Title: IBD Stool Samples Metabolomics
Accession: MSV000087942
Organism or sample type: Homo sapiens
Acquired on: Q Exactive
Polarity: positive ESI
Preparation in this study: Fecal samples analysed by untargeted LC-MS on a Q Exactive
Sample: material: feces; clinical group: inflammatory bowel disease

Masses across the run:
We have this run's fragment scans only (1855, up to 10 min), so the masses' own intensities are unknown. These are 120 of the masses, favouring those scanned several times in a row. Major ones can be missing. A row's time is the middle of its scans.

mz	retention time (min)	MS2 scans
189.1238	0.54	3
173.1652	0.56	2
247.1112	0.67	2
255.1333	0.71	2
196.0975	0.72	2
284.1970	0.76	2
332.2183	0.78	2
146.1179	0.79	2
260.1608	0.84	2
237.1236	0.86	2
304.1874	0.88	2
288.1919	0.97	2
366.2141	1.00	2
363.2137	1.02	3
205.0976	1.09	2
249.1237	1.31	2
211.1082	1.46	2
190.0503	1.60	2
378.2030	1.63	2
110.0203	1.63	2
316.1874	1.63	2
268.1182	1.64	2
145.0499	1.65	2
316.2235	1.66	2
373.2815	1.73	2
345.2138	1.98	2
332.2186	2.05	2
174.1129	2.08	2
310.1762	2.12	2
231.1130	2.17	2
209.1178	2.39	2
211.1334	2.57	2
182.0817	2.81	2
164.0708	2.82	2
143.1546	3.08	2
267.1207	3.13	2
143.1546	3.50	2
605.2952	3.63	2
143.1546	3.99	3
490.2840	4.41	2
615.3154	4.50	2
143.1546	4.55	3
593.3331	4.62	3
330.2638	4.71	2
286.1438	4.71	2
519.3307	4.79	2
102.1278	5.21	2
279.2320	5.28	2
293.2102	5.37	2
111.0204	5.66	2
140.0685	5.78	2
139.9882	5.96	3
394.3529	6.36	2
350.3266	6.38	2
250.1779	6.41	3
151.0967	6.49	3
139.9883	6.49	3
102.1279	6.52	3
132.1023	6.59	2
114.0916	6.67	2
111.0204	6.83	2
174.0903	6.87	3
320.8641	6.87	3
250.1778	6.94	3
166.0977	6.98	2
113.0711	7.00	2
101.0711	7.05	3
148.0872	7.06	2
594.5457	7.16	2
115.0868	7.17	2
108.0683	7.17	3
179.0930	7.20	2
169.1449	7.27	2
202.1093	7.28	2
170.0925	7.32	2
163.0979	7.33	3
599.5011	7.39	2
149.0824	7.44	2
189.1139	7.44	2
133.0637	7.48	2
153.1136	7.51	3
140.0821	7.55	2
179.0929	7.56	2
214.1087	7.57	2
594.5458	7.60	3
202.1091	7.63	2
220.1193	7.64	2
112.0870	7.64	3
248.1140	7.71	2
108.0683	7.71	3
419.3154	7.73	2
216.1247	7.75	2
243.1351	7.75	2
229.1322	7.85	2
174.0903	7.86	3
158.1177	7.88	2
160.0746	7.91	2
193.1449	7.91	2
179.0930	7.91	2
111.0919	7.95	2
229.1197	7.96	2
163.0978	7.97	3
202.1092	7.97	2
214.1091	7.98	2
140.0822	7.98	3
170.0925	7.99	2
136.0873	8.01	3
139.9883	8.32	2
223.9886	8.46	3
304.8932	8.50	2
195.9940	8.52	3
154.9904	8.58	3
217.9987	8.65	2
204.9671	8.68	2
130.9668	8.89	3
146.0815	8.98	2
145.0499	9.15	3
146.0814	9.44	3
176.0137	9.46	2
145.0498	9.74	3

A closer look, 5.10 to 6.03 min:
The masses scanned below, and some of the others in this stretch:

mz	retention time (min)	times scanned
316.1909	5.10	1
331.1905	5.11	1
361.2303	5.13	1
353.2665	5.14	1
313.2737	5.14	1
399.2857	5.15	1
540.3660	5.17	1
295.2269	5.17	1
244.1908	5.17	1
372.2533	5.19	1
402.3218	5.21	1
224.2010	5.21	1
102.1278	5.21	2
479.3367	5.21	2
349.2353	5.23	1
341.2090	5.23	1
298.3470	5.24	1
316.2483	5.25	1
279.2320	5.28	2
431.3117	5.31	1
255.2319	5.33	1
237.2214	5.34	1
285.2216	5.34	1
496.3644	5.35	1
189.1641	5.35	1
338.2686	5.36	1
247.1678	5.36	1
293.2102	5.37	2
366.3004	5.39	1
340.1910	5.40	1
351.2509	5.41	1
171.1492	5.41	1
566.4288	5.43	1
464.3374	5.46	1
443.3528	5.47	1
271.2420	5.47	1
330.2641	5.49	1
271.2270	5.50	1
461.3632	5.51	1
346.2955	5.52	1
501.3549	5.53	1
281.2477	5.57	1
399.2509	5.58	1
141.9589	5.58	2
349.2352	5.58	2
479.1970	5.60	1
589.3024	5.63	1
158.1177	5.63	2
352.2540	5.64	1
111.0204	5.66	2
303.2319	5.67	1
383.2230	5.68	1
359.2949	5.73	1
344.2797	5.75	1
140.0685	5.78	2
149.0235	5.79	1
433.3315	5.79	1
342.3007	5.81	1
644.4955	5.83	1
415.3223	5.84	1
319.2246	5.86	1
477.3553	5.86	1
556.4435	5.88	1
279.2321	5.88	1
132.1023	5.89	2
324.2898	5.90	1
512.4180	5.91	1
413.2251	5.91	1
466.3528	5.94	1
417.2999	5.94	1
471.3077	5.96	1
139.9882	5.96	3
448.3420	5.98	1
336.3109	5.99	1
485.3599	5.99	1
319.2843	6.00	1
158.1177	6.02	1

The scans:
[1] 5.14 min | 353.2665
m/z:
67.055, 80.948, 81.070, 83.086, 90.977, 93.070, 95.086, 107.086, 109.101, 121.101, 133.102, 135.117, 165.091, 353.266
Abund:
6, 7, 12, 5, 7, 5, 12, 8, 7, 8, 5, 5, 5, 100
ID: Best ion formula, uncertain: C19H38NaO4+. Another ion of the same compound would help confirm this.
Peak formulas, by exact mass:
  67.055 C5H7+
  81.070 C6H9+
  83.086 C6H11+
  93.070 C7H9+
  95.086 C7H11+
  107.086 C8H11+
  109.101 C8H13+
  121.101 C9H13+
  133.102 C10H13+
  135.117 C10H15+
  353.266 C19H38NaO4+ precursor

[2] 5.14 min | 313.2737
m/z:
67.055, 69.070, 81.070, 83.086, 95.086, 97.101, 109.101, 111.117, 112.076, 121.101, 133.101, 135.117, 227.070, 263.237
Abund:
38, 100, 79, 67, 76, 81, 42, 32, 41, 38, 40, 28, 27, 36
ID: Ion C19H37O3+, likely [M+H]+ of C19H36O3; structure open.
Peak formulas, by exact mass:
  67.055 C5H7+
  69.070 C5H9+
  81.070 C6H9+
  83.086 C6H11+
  95.086 C7H11+
  97.101 C7H13+
  109.101 C8H13+
  111.117 C8H15+
  121.101 C9H13+
  133.101 C10H13+
  135.117 C10H15+
  263.237 C18H31O+

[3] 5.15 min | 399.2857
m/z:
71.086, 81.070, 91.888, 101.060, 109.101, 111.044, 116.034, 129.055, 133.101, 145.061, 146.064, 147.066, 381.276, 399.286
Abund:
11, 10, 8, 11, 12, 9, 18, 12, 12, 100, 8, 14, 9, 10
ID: Composition C21H39N2O5+; not identified further. Another ion of the same compound would help confirm this.
Peak formulas, by exact mass:
  71.086 C5H11+
  81.070 C6H9+
  101.060 C5H9O2+
  109.101 C8H13+
  111.044 C6H7O2+
  116.034 C4H6NO3+
  129.055 C6H9O3+
  133.101 C10H13+
  145.061 C5H9N2O3+
  381.276 C21H37N2O4+ loss of H2O
  399.286 C21H39N2O5+ precursor

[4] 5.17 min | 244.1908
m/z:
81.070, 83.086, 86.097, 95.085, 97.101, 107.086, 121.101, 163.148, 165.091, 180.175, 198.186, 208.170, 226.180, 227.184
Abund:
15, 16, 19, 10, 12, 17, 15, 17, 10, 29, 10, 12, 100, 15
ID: Ion C13H26NO3+, likely [M+H]+ of C13H25NO3; structure open. Likely class: Fatty Acyls.
Peak formulas, by exact mass:
  81.070 C6H9+
  83.086 C6H11+
  86.097 C5H12N+
  95.085 C7H11+
  97.101 C7H13+
  107.086 C8H11+
  121.101 C9H13+
  163.148 C12H19+
  180.175 C12H22N+ loss of CH2O2 + H2O
  198.186 C12H24NO+ loss of CH2O2
  208.170 C13H22NO+ loss of 2 H2O
  226.180 C13H24NO2+ loss of H2O
Structure candidates for C13H25NO3 [M+H]+, most likely first:
  0.21 13-amino-13-oxotridecanoic acid, NC(=O)CCCCCCCCCCCC(=O)O (in silico)
  0.79 none of these

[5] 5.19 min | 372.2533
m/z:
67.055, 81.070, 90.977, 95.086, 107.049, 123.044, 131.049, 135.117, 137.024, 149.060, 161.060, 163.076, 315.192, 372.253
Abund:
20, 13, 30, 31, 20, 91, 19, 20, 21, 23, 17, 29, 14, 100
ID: Ion C23H34NO3+, likely [M+H]+ of C23H33NO3; structure open.
Peak formulas, by exact mass:
  67.055 C5H7+
  81.070 C6H9+
  95.086 C7H11+
  107.049 C7H7O+
  123.044 C7H7O2+
  131.049 C9H7O+
  135.117 C10H15+
  137.024 C7H5O3+
  149.060 C9H9O2+
  161.060 C10H9O2+
  163.076 C10H11O2+
  372.253 C23H34NO3+ precursor
Structure candidates for C23H33NO3 [M+H]+, most likely first:
  0.18 CC(C)CNC(=O)C=CC=CCCCCCCC=Cc1ccc(O)c(O)c1 (in silico)
  0.03 CC(C)CNC(=O)C=CCCCCCCCC=Cc1ccc2c(c1)OCO2
  0.79 none of these

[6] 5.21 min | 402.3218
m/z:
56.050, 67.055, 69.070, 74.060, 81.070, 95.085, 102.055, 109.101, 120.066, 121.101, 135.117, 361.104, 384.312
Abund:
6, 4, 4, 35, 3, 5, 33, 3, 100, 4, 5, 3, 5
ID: Ion C22H44NO5+, likely [M+H]+ of C22H43NO5; structure open.
Peak formulas, by exact mass:
  56.050 C3H6N+
  67.055 C5H7+
  69.070 C5H9+
  74.060 C3H8NO+
  95.085 C7H11+
  102.055 C4H8NO2+
  120.066 C4H10NO3+
  121.101 C9H13+
  135.117 C10H15+
  384.312 C22H42NO4+ loss of H2O
Structure candidates for C22H43NO5 [M+H]+, most likely first:
  0.17 CCCCCCC(O)CCCCCCCCCCC(=O)NC(C(=O)O)C(C)O (in silico)
  0.03 CCCCCCC(O)CCCCCCCCCCC(=O)NC(CCO)C(=O)O (in silico)
  0.80 none of these

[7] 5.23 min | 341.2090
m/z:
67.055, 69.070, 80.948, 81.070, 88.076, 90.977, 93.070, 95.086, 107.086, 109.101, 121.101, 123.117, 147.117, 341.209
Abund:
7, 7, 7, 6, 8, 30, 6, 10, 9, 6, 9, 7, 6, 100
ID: Best ion formula, uncertain: C20H30NaO3+.

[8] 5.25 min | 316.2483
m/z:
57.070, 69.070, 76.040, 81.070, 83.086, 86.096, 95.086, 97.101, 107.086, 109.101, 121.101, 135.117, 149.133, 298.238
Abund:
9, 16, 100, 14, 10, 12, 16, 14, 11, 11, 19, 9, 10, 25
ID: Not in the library, but it fragments like 3-hydroxyhexadecanoyl glycine (CCCCCCCCCCCCCC(O)CC(=O)NCC(=O)O) offset by -14.0157 = -CH2. Likely C17H33NO4, observed as [M+H]+. Probably one CH2 fewer (demethylated form or lower homolog); the site is not known. The scaffold is a hypothesis.
Peak formulas, by exact mass:
  57.070 C4H9+
  69.070 C5H9+
  76.040 C2H6NO2+
  81.070 C6H9+
  83.086 C6H11+
  95.086 C7H11+
  97.101 C7H13+
  107.086 C8H11+
  109.101 C8H13+
  121.101 C9H13+
  135.117 C10H15+
  149.133 C11H17+
  298.238 C17H32NO3+ loss of H2O

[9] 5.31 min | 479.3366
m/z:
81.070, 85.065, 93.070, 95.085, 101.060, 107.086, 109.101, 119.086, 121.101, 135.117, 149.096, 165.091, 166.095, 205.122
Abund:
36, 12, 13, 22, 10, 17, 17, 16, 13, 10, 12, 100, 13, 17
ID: Ion C28H47O6+, likely [M+H]+ of C28H46O6; structure open.
Peak formulas, by exact mass:
  81.070 C6H9+
  85.065 C5H9O+
  93.070 C7H9+
  95.085 C7H11+
  101.060 C5H9O2+
  107.086 C8H11+
  109.101 C8H13+
  119.086 C9H11+
  121.101 C9H13+
  135.117 C10H15+
  149.096 C10H13O+
  165.091 C10H13O2+
  205.122 C13H17O2+

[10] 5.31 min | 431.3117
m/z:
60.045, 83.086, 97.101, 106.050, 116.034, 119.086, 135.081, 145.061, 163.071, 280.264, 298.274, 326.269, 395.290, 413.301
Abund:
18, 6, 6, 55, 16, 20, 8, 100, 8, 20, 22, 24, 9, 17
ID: Ion C22H43N2O6+, likely [M+H]+ of C22H42N2O6; structure open. Likely class: Carboxylic acids and derivatives.
Peak formulas, by exact mass:
  60.045 C2H6NO+
  83.086 C6H11+
  97.101 C7H13+
  106.050 C3H8NO3+
  116.034 C4H6NO3+
  119.086 C9H11+
  135.081 C9H11O+
  145.061 C5H9N2O3+
  163.071 C5H11N2O4+
  280.264 C18H34NO+
  298.274 C18H36NO2+
  326.269 C19H36NO3+
  395.290 C22H39N2O4+ loss of 2 H2O
  413.301 C22H41N2O5+ loss of H2O

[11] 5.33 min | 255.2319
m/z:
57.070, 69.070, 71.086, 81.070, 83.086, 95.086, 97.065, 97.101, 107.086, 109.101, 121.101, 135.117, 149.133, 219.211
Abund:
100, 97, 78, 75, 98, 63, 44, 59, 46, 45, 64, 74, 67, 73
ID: Composition C16H31O2+; not identified further. Likely class: Fatty Acyls.
Peak formulas, by exact mass:
  57.070 C4H9+
  69.070 C5H9+
  71.086 C5H11+
  81.070 C6H9+
  83.086 C6H11+
  95.086 C7H11+
  97.065 C6H9O+
  97.101 C7H13+
  107.086 C8H11+
  109.101 C8H13+
  121.101 C9H13+
  135.117 C10H15+
  219.211 C16H27+ loss of 2 H2O

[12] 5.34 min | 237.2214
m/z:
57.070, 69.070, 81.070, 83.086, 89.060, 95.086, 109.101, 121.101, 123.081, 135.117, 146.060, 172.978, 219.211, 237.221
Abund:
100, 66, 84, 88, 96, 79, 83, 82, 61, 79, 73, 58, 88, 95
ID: Composition C16H29O+; not identified further.
Peak formulas, by exact mass:
  57.070 C4H9+
  69.070 C5H9+
  81.070 C6H9+
  83.086 C6H11+
  95.086 C7H11+
  109.101 C8H13+
  121.101 C9H13+
  123.081 C8H11O+
  135.117 C10H15+
  219.211 C16H27+ loss of H2O
  237.221 C16H29O+ precursor

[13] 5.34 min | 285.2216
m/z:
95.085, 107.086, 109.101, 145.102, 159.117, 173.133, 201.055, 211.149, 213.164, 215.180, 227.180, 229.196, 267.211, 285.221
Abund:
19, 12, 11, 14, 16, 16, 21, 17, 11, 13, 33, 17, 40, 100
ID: Composition C20H29O+; not identified further.
Peak formulas, by exact mass:
  95.085 C7H11+
  107.086 C8H11+
  109.101 C8H13+
  145.102 C11H13+
  159.117 C12H15+
  173.133 C13H17+
  211.149 C16H19+ loss of C4H10O
  213.164 C16H21+ loss of C4H8O
  215.180 C16H23+ loss of C4H6O
  227.180 C17H23+ loss of C3H6O
  229.196 C17H25+ loss of C3H4O
  267.211 C20H27+ loss of H2O
  285.221 C20H29O+ precursor

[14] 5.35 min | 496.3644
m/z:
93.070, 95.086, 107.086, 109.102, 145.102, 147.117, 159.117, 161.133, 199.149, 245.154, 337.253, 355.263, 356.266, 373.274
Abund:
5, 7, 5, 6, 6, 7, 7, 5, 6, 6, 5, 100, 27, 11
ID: Composition C28H50NO6+; not identified further. Some main peaks are unassigned, so the spectrum may be mixed.

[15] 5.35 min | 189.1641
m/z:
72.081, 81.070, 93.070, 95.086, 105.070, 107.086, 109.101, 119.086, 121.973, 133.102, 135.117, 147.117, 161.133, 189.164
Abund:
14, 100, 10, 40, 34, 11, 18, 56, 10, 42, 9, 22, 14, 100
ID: Composition C14H21+; not identified further.
Peak formulas, by exact mass:
  81.070 C6H9+
  93.070 C7H9+ loss of C7H12
  95.086 C7H11+ loss of C7H10
  105.070 C8H9+ loss of C6H12
  107.086 C8H11+ loss of C6H10
  109.101 C8H13+ loss of C6H8
  119.086 C9H11+ loss of C5H10
  133.102 C10H13+ loss of C4H8
  135.117 C10H15+ loss of C4H6
  147.117 C11H15+ loss of C3H6
  161.133 C12H17+ loss of C2H4
  189.164 C14H21+ precursor

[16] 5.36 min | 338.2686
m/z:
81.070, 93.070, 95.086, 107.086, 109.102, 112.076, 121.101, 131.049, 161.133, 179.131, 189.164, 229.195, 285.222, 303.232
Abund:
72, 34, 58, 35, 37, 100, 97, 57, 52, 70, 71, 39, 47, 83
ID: Best ion formula, uncertain: C20H36NO3+.
Peak formulas, by exact mass:
  81.070 C6H9+
  93.070 C7H9+
  95.086 C7H11+
  107.086 C8H11+
  109.102 C8H13+
  121.101 C9H13+
  131.049 C9H7O+
  161.133 C12H17+
  179.131 C11H17NO+•
  189.164 C14H21+
  229.195 C17H25+
  285.222 C20H29O+ loss of 2 H2O + NH3
  303.232 C20H31O2+ loss of H2O + NH3

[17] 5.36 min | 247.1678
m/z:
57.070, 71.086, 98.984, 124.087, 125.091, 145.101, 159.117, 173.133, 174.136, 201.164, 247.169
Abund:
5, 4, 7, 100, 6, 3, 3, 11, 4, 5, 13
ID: Possibly a dimer of the ion at 124.087. Fragments with one fitting formula: 173.133 C13H17+, 124.087 C6H10N3+, 57.070 C4H9+. No confident formula. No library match.

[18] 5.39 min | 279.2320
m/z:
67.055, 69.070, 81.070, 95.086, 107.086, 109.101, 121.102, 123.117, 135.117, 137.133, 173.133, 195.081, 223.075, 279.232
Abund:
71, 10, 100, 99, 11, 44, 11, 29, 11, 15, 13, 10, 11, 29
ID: Composition C18H31O2+; not identified further.
Peak formulas, by exact mass:
  67.055 C5H7+
  69.070 C5H9+
  81.070 C6H9+
  95.086 C7H11+
  107.086 C8H11+
  109.101 C8H13+
  121.102 C9H13+
  123.117 C9H15+
  135.117 C10H15+
  137.133 C10H17+
  279.232 C18H31O2+ precursor

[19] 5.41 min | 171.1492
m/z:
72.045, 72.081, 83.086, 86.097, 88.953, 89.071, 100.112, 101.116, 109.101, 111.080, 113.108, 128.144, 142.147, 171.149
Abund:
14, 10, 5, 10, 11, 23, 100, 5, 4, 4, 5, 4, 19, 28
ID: Ion C9H19N2O+, likely [M+H]+ of C9H18N2O; structure open.
Peak formulas, by exact mass:
  72.045 C3H6NO+ loss of C6H13N
  72.081 C4H10N+ loss of C5H9NO
  83.086 C6H11+ loss of C3H8N2O
  86.097 C5H12N+ loss of C4H7NO
  89.071 C3H9N2O+ loss of C6H10
  100.112 C6H14N+ loss of C3H5NO
  109.101 C8H13+ loss of CH6N2O
  111.080 C7H11O+ loss of C2H8N2
  113.108 C6H13N2+ loss of C3H6O
  128.144 C8H18N+ loss of HNCO
  171.149 C9H19N2O+ precursor
Structure candidates for C9H18N2O [M+H]+, most likely first:
  0.04 3-amino-N-cyclohexylpropanamide, NCCC(=O)NC1CCCCC1
  0.04 1-Cyclohexyl-3-ethylurea, CCNC(=O)NC1CCCCC1
  0.03 2-amino-N-cyclohexylpropanamide, CC(N)C(=O)NC1CCCCC1
  0.89 none of these

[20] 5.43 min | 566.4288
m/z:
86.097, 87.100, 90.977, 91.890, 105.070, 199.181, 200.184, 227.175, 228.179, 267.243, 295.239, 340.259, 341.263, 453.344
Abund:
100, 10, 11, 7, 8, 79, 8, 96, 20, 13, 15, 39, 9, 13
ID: Ion C30H56N5O5+, likely [M+H]+ of C30H55N5O5; structure open. Likely class: Carboxylic acids and derivatives.
Peak formulas, by exact mass:
  86.097 C5H12N+
  105.070 C8H9+
  199.181 C11H23N2O+
  227.175 C12H23N2O2+
  267.243 C16H31N2O+
  295.239 C17H31N2O2+
  340.259 C18H34N3O3+
  453.344 C24H45N4O4+
Structure candidates for C30H55N5O5 [M+H]+, most likely first:
  0.19 CC(C)CC1NC(=O)C(CC(C)C)NC(=O)C(CC(C)C)NC(=O)C(CC(C)C)NC(=O)C(CC(C)C)NC1=O
  0.13 Viscumamide, CCC(C)C1NC(=O)C(CC(C)C)NC(=O)C(C(C)CC)NC(=O)C(CC(C)C)NC(=O)C(CC(C)C)NC1=O
  0.07 Clavatustide C, CCC(C)C1NC(=O)C(CC(C)C)NC(=O)C(CC(C)C)NC(=O)C(CC(C)C)NC(=O)C(C(C)CC)NC1=O
  0.07 Cyclo-(L-Ile-Leu-Leu-Leu-Leu), CCC(C)C1NC(=O)C(CC(C)C)NC(=O)C(CC(C)C)NC(=O)C(CC(C)C)NC(=O)C(CC(C)C)NC1=O
  0.54 none of these

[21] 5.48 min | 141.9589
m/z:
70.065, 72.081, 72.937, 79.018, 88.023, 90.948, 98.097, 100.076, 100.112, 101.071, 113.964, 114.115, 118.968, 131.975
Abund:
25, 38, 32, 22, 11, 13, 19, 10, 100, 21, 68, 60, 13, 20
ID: Precursor loses CO to 113.964. No confident formula. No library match.

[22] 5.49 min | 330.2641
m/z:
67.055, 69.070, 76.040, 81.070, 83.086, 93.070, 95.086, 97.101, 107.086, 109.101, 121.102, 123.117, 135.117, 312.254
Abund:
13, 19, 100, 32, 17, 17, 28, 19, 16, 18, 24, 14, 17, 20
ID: Level 3: C18H35NO4 | [M+H]+ | 3-hydroxyhexadecanoyl glycine or isomer | CCCCCCCCCCCCCC(O)CC(=O)NCC(=O)O Branching and double-bond position are not determined by this spectrum.
Peak formulas, by exact mass:
  67.055 C5H7+
  69.070 C5H9+
  76.040 C2H6NO2+
  81.070 C6H9+
  83.086 C6H11+
  93.070 C7H9+
  95.086 C7H11+
  97.101 C7H13+
  107.086 C8H11+
  109.101 C8H13+
  121.102 C9H13+
  123.117 C9H15+
  135.117 C10H15+
  312.254 C18H34NO3+ loss of H2O

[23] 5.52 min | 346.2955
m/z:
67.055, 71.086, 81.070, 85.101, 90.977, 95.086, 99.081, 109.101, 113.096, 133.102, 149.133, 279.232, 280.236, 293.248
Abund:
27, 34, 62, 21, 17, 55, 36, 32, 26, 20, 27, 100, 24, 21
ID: Tentatively the lipid FA 19:1;O2 (C19H36O4, [M+NH4]+).
Peak formulas, by exact mass:
  67.055 C5H7+
  71.086 C5H11+
  81.070 C6H9+
  85.101 C6H13+
  95.086 C7H11+
  99.081 C6H11O+
  109.101 C8H13+
  113.096 C7H13O+
  133.102 C10H13+
  149.133 C11H17+
  279.232 C18H31O2+
  293.248 C19H33O2+ loss of 2 H2O + NH3

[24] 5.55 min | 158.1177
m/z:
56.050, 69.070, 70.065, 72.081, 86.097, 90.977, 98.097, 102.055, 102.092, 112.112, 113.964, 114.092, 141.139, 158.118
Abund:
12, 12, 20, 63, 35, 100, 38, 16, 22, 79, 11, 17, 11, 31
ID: Ion C8H16NO2+, likely [M+H]+ of C8H15NO2; structure open. Likely class: Carboxylic acids and derivatives.
Peak formulas, by exact mass:
  56.050 C3H6N+
  69.070 C5H9+ loss of C3H7NO2
  70.065 C4H8N+ loss of C4H8O2
  72.081 C4H10N+ loss of C4H6O2
  86.097 C5H12N+ loss of C3H4O2
  98.097 C6H12N+ loss of C2H4O2
  102.055 C4H8NO2+ loss of C4H8
  102.092 C5H12NO+ loss of C3H4O
  112.112 C7H14N+ loss of CH2O2
  114.092 C6H12NO+ loss of C2H4O
  158.118 C8H16NO2+ precursor
Structure candidates for C8H15NO2 [M+H]+, most likely first:
  0.10 2-(ethenylamino)-4-methylpentanoic acid, C=CNC(CC(C)C)C(=O)O
  0.10 2-methyl-4-(2-methylpropyl)-1,3-oxazolidin-5-one, CC(C)CC1NC(C)OC1=O
  0.80 none of these

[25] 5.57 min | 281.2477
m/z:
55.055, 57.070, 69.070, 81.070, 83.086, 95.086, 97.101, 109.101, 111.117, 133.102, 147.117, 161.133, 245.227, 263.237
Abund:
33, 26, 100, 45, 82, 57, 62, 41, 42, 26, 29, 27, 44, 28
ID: Composition C18H33O2+; not identified further. Likely class: Fatty Acyls.
Peak formulas, by exact mass:
  55.055 C4H7+
  57.070 C4H9+
  69.070 C5H9+
  81.070 C6H9+
  83.086 C6H11+
  95.086 C7H11+
  97.101 C7H13+
  109.101 C8H13+
  111.117 C8H15+
  133.102 C10H13+
  147.117 C11H15+
  245.227 C18H29+ loss of 2 H2O
  263.237 C18H31O+ loss of H2O

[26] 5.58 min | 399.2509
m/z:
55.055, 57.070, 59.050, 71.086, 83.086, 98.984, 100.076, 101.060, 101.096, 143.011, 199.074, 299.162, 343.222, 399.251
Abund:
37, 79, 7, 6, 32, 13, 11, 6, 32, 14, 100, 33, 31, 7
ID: Best structure, with high confidence: Tri(butoxyethyl)phosphate, CCCCOCCOP(=O)(OCCOCCCC)OCCOCCCC (C18H39O7P, [M+H]+). Likely class: Organic phosphoric acids and derivatives.
Peak formulas, by exact mass:
  55.055 C4H7+
  57.070 C4H9+
  59.050 C3H7O+
  71.086 C5H11+
  83.086 C6H11+
  98.984 H4O4P+
  101.060 C5H9O2+
  101.096 C6H13O+
  143.011 C2H8O5P+
  199.074 C6H16O5P+
  299.162 C12H28O6P+
  399.251 C18H40O7P+ precursor
Structure candidates for C18H39O7P [M+H]+, most likely first:
  0.94 Tri(butoxyethyl)phosphate, CCCCOCCOP(=O)(OCCOCCCC)OCCOCCCC
  0.06 none of these

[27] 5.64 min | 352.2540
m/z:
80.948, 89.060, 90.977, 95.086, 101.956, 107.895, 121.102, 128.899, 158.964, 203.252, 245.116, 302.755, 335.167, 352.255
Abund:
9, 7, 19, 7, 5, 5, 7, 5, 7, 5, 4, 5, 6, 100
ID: Fragments with one fitting formula: 121.102 C9H13+, 95.086 C7H11+, 89.060 C4H9O2+. No confident formula. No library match.

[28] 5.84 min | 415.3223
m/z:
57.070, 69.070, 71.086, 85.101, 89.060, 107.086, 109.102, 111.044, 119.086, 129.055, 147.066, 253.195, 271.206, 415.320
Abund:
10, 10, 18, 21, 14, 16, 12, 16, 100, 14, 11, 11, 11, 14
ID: Ion C27H43O3+, likely [M+H]+ of C27H42O3; structure open. A better scan would help confirm this.
Peak formulas, by exact mass:
  57.070 C4H9+
  69.070 C5H9+
  71.086 C5H11+
  85.101 C6H13+
  107.086 C8H11+
  109.102 C8H13+
  111.044 C6H7O2+
  119.086 C9H11+
  129.055 C6H9O3+
  253.195 C19H25+
  271.206 C19H27O+
  415.320 C27H43O3+ precursor
Structure candidates, most likely first:
  0.34 Smilagenone, CC1CCC2(OC1)OC1CC3C4CCC5CC(=O)CCC5(C)C4CCC3(C)C1C2C as [M+H]+
  0.04 Gitogenin, CC1CCC2(OC1)OC1CC3C4CCC5CC(O)C(O)CC5(C)C4CCC3(C)C1C2C as [M+H-H2O]+
  0.03 CC1CCC2(OC1)OC1C(=O)C3C4CCC5CCCCC5(C)C4CCC3(C)C1C2C as [M+H]+
  0.03 CC1CCC2(OC1)OC1CC3C4CCC5CCCCC5(C)C4C(=O)CC3(C)C1C2C as [M+H]+
  0.56 none of these

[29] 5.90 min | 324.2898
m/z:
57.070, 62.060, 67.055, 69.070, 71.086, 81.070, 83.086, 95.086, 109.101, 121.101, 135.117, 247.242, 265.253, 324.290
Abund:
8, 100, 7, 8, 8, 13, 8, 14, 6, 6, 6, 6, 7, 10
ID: Likely the lipid NAE 18:2 (C20H37NO2, [M+H]+).
Peak formulas, by exact mass:
  57.070 C4H9+
  62.060 C2H8NO+
  67.055 C5H7+
  69.070 C5H9+
  71.086 C5H11+
  81.070 C6H9+
  83.086 C6H11+
  95.086 C7H11+
  109.101 C8H13+
  121.101 C9H13+
  135.117 C10H15+
  247.242 C18H31+ loss of C2H7NO2
  265.253 C18H33O+ loss of C2H5NO
  324.290 C20H38NO2+ precursor

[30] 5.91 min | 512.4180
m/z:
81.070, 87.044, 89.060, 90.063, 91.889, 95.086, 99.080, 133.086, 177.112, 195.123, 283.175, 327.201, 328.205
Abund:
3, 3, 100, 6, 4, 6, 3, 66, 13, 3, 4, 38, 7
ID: Ion C26H58NO8+, likely [M+NH4]+ of C26H54O8; structure open.
Peak formulas, by exact mass:
  89.060 C4H9O2+
  95.086 C7H11+
  133.086 C6H13O3+
  177.112 C8H17O4+
  327.201 C14H31O8+

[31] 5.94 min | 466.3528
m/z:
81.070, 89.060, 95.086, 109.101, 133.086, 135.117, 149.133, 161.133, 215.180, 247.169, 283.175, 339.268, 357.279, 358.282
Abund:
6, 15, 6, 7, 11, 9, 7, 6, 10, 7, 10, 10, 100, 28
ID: Ion C27H48NO5+, likely [M+NH4]+ of C27H44O5; structure open. Likely class: Steroids and steroid derivatives.
Peak formulas, by exact mass:
  81.070 C6H9+
  95.086 C7H11+
  109.101 C8H13+
  135.117 C10H15+
  149.133 C11H17+
  161.133 C12H17+
  215.180 C16H23+
  247.169 C16H23O2+
  339.268 C24H35O+
  357.279 C24H37O2+

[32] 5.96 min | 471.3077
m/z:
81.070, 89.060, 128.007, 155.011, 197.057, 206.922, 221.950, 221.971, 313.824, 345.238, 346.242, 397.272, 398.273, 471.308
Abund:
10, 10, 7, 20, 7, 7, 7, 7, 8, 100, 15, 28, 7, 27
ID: Comes out with scan 31, and the two masses fit one molecule, C27H44O5, as [M+NH4]+ there and [M+Na]+ here. So this ion is probably C27H44NaO5+.

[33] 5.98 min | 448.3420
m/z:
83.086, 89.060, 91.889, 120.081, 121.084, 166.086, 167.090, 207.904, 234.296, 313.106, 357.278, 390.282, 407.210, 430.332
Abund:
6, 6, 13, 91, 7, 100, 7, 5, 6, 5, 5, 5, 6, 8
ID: Composition C27H46NO4+; not identified further. Likely class: Carboxylic acids and derivatives.
Peak formulas, by exact mass:
  83.086 C6H11+
  120.081 C8H10N+
  166.086 C9H12NO2+
  357.278 C24H37O2+ loss of C3H9NO2
  430.332 C27H44NO3+ loss of H2O

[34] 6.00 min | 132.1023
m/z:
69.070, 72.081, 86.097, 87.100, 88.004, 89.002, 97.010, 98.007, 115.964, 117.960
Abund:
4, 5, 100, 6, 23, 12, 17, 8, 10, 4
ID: Ion C6H14NO2+, likely [M+H]+ of C6H13NO2; structure open. Likely class: Carboxylic acids and derivatives.
Peak formulas, by exact mass:
  72.081 C4H10N+ loss of C2H4O2
  86.097 C5H12N+ loss of CH2O2
Structure candidates for C6H13NO2 [M+H]+, most likely first:
  0.13 Leucine, CC(C)CC(N)C(=O)O
  0.06 Isoleucine, CCC(C)C(N)C(=O)O
  0.04 Norleucine, CCCCC(N)C(=O)O
  0.77 none of these

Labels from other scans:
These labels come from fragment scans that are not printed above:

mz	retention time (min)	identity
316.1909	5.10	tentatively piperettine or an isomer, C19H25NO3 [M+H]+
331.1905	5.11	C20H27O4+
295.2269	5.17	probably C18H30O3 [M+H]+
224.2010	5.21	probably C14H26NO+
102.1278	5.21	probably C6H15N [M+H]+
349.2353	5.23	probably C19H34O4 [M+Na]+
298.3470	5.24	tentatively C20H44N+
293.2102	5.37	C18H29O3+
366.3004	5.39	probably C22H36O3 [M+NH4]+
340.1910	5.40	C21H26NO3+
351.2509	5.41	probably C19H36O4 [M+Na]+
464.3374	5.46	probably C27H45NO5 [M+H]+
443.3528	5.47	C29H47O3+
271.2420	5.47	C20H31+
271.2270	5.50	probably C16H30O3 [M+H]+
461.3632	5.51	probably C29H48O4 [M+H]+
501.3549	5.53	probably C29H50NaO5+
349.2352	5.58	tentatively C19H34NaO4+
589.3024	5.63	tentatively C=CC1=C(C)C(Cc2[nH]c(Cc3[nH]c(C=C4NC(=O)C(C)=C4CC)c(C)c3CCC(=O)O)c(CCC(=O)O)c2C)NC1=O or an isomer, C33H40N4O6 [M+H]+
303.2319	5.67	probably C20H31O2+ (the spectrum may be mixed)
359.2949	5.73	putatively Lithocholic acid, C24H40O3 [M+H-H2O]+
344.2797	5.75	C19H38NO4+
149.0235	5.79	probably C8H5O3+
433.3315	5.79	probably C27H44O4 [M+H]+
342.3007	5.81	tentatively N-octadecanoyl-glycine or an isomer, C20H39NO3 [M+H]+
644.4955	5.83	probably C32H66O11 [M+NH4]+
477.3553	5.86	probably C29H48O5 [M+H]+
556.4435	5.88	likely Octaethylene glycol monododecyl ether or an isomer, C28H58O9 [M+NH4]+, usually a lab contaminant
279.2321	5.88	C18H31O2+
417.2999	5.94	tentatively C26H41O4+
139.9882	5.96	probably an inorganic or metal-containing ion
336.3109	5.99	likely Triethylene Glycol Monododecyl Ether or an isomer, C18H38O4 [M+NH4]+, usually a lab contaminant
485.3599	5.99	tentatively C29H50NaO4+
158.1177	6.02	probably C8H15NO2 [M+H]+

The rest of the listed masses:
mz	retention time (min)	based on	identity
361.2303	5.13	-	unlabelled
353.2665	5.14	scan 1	tentatively C19H38NaO4+
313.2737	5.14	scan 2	probably C19H36O3 [M+H]+
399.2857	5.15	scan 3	probably C21H39N2O5+
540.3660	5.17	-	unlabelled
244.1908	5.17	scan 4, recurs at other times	probably C13H25NO3 [M+H]+ (perhaps background, or a peak's tail)
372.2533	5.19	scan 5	probably C23H33NO3 [M+H]+
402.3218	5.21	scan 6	probably C22H43NO5 [M+H]+
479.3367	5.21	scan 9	probably C28H46O6 [M+H]+
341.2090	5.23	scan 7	tentatively C20H30NaO3+
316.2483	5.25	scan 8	probably C17H33NO4 [M+H]+
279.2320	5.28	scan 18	C18H31O2+
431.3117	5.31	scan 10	probably C22H42N2O6 [M+H]+
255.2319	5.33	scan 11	C16H31O2+
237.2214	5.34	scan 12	C16H29O+
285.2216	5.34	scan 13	C20H29O+
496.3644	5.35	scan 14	probably C28H50NO6+ (the spectrum may be mixed)
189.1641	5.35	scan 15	C14H21+
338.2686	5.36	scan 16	tentatively C20H36NO3+
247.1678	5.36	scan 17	unlabelled
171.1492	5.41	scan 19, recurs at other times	probably C9H18N2O [M+H]+ (perhaps background, or a peak's tail)
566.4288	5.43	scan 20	probably C30H55N5O5 [M+H]+
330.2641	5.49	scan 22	tentatively 3-hydroxyhexadecanoyl glycine or an isomer, C18H35NO4 [M+H]+
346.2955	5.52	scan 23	tentatively FA 19:1;O2, C19H36O4 [M+NH4]+
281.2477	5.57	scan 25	C18H33O2+
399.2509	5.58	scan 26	Tri(butoxyethyl)phosphate, C18H39O7P [M+H]+, usually a lab contaminant
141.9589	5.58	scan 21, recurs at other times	unlabelled (perhaps background, or a peak's tail)
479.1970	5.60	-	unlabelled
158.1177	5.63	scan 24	probably C8H15NO2 [M+H]+
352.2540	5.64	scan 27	unlabelled
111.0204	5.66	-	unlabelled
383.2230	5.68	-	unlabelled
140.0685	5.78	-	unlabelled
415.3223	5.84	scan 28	probably C27H42O3 [M+H]+
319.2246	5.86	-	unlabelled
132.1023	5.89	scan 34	probably C6H13NO2 [M+H]+
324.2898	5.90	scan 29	likely NAE 18:2, C20H37NO2 [M+H]+
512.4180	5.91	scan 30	probably C26H54O8 [M+NH4]+
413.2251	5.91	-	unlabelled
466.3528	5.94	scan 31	probably C27H44O5 [M+NH4]+
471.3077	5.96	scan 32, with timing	probably [M+Na]+ of the molecule that gives 466.3528 (C27H44O5)
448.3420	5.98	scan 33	C27H46NO4+
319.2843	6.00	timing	probably [M+H]+ of the molecule that gives 336.3109 (likely Triethylene Glycol Monododecyl Ether or an isomer), usually a lab contaminant

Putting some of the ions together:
- At 5.94 min, 2 masses probably come from one molecule, C27H44O5: 466.3528 [M+NH4]+ and 471.3077 [M+Na]+.
- At 5.99 min, 2 masses probably come from one molecule, likely Triethylene Glycol Monododecyl Ether or an isomer (C18H38O4), usually a lab contaminant: 336.3109 [M+NH4]+ and 319.2843 [M+H]+.